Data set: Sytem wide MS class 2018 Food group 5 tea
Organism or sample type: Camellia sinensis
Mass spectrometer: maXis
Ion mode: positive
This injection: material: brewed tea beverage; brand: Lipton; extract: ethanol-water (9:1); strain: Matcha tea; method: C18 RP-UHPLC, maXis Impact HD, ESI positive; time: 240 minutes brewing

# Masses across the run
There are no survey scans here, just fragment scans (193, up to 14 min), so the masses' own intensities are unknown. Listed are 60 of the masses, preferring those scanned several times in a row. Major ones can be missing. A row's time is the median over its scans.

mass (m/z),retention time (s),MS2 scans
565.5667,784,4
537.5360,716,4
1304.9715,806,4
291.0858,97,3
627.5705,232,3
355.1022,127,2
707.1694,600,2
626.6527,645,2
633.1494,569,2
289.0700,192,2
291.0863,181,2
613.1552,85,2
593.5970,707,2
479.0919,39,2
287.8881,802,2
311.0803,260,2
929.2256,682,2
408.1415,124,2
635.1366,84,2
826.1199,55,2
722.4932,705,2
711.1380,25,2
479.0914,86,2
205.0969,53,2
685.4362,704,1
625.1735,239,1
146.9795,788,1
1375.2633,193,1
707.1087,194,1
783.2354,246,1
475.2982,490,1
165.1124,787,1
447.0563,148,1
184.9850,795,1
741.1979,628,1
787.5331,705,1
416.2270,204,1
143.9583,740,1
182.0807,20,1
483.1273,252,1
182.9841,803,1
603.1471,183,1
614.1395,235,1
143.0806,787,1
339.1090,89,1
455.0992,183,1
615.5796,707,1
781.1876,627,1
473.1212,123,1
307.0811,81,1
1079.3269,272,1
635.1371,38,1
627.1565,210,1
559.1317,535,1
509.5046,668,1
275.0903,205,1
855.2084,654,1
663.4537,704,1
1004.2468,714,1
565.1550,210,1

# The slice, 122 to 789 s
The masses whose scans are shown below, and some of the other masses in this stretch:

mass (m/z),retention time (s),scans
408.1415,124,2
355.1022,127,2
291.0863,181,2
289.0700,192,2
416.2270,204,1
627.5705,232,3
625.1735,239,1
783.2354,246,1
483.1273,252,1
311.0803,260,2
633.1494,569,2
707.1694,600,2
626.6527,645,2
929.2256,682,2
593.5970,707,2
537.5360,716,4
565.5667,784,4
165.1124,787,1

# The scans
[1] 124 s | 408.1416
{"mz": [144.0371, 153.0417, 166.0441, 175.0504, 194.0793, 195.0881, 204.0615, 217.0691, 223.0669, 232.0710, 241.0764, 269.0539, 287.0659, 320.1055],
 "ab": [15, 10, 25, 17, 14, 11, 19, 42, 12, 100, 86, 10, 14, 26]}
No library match. Ranked ion formulas (unconfirmed): C18H22N3O8+, score 0.08.

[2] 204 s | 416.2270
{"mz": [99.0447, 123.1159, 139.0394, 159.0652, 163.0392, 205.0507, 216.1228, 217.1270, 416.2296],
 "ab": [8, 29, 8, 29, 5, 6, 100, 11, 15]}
C20H34NO8+; most likely C20H33NO8 as [M+H]+. No structure assigned.
Chance of each structure for C20H33NO8 [M+H]+: COC(=O)CCC(=O)OCCN1C(C)(C)CC(OC(=O)CCC(=O)O)CC1(C)C (in silico) 13%; something else 87%
Peaks: 99.0447 C5H7O2+; 123.1159 C9H15+; 139.0394 C7H7O3+; 159.0652 C7H11O4+; 163.0392 C9H7O3+; 216.1228 C10H18NO4+; 416.2296 C20H34NO8+ (precursor)

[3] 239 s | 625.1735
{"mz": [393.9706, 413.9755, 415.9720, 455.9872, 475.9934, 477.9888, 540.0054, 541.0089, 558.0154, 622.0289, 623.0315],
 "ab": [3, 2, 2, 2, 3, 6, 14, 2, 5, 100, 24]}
Composition C28H33O16+; not identified further. Much of the strong signal is not assigned to this ion.

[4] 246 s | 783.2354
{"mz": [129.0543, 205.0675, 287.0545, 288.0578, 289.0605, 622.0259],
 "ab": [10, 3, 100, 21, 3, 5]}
Ion formula probably C35H43O20+.
Chance of each structure for C35H42O20 [M+H]+: CC(=O)OC1C(C)OC(Oc2cc(O)c3c(=O)c(OC4OC(COC5OC(C)C(O)C(O)C5O)C(O)C(O)C4O)c(-c4ccc(O)cc4)oc3c2)C(O)C1O 16%; COC(=O)C(C)OC(OC1C(Oc2c(-c3ccc(O)cc3)oc3cc(OC4OC(C)C(O)C(O)C4O)cc(O)c3c2=O)OC(C)C(O)C1O)C(O)C(=O)OC 7%; something else 77%
Peaks: 129.0543 C6H9O3+; 287.0545 C15H11O6+

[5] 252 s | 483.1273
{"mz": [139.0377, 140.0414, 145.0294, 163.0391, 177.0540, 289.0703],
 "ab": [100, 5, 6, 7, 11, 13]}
[M+H]+ of C25H22O10; a weak lead is Epigallocatechin-3-O-ferulate, COc1cc(C=CC(=O)OC2Cc3c(O)cc(O)cc3OC2c2cc(O)c(O)c(O)c2)ccc1O or something close to it. Likely class: Flavonoids.
Chance of each structure for C25H22O10 [M+H]+: Epigallocatechin-3-O-ferulate, COc1cc(C=CC(=O)OC2Cc3c(O)cc(O)cc3OC2c2cc(O)c(O)c(O)c2)ccc1O 36%; something else 64%
Peaks: 139.0377 C7H7O3+; 163.0391 C9H7O3+; 177.0540 C10H9O3+; 289.0703 C15H13O6+

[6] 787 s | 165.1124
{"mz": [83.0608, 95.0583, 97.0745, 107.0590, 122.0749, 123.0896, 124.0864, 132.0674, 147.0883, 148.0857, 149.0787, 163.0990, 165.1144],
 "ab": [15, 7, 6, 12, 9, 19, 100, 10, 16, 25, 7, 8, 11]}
Ion formula probably C8H13N4+.
Peaks: 83.0608 C4H7N2+; 97.0745 C5H9N2+; 107.0590 C6H7N2+; 124.0864 C6H10N3+; 132.0674 C8H8N2+•; 148.0857 C8H10N3+; 165.1144 C8H13N4+ (precursor)

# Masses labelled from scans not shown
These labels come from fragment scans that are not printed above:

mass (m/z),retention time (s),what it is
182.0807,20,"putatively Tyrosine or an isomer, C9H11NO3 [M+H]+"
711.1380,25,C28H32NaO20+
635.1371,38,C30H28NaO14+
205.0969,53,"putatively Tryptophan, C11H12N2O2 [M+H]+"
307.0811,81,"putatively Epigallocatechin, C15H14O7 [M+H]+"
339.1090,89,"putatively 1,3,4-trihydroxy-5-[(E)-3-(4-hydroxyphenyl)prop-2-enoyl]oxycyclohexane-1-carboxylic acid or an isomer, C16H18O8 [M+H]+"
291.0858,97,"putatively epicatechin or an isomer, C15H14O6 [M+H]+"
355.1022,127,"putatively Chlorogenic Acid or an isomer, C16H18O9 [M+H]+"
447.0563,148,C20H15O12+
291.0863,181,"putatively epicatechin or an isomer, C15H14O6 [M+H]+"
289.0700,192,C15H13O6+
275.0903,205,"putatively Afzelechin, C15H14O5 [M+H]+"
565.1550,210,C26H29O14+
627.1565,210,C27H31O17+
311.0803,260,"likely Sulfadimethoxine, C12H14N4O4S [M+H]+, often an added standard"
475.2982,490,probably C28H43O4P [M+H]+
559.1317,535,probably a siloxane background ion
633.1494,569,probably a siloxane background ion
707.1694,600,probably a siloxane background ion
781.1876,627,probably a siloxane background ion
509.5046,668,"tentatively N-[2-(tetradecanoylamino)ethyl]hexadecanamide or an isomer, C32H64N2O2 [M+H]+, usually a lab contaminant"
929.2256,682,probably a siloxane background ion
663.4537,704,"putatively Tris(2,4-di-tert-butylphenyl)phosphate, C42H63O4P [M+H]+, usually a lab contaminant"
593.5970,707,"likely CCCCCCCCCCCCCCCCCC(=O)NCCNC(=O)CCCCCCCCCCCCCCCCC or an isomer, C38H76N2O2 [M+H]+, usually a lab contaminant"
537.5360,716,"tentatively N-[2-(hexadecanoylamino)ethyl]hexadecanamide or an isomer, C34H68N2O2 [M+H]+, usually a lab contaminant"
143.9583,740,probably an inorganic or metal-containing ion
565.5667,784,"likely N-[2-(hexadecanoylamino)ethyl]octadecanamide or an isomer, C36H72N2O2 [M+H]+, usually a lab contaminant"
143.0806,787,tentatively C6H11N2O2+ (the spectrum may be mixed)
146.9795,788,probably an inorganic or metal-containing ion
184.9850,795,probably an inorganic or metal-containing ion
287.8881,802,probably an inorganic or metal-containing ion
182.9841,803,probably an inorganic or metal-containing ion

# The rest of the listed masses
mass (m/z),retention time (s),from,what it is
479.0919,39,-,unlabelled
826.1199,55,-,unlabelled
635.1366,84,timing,probably [2M+Na]+ of the molecule that gives 307.0811 (putatively Epigallocatechin)
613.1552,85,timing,probably [2M+H]+ of the molecule that gives 307.0811 (putatively Epigallocatechin)
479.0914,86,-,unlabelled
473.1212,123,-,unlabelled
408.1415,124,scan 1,unlabelled
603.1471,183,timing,probably [2M+Na]+ of the molecule that gives 291.0863 (putatively epicatechin or an isomer)
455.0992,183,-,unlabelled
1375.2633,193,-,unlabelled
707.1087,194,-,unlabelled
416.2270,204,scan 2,probably C20H33NO8 [M+H]+
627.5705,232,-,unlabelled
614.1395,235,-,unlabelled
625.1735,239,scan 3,probably C28H33O16+ (the spectrum may be mixed)
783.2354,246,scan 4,tentatively C35H43O20+
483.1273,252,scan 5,"tentatively Epigallocatechin-3-O-ferulate or an isomer, C25H22O10 [M+H]+"
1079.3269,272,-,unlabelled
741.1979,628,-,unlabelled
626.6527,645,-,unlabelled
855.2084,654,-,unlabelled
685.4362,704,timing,"probably [M+Na]+ of the molecule that gives 663.4537 (putatively Tris(2,4-di-tert-butylphenyl)phosphate), usually a lab contaminant"
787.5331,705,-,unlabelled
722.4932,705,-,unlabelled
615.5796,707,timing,"probably [M+Na]+ of the molecule that gives 593.5970 (C38H76N2O2), usually a lab contaminant"
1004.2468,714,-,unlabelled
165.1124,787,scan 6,tentatively C8H13N4+
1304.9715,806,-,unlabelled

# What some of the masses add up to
- At 81 s, 3 masses probably come from one molecule, putatively Epigallocatechin (C15H14O7): 307.0811 [M+H]+, 613.1552 [2M+H]+ and 635.1366 [2M+Na]+.
- At 181 s, 2 masses probably come from one molecule, putatively epicatechin or an isomer (C15H14O6): 291.0863 [M+H]+ and 603.1471 [2M+Na]+.
- At 704 s, 2 masses probably come from one molecule, putatively Tris(2,4-di-tert-butylphenyl)phosphate (C42H63O4P), usually a lab contaminant: 663.4537 [M+H]+ and 685.4362 [M+Na]+.
- At 707 s, 2 masses probably come from one molecule, likely CCCCCCCCCCCCCCCCCC(=O)NCCNC(=O)CCCCCCCCCCCCCCCCC or an isomer (C38H76N2O2), usually a lab contaminant: 593.5970 [M+H]+ and 615.5796 [M+Na]+.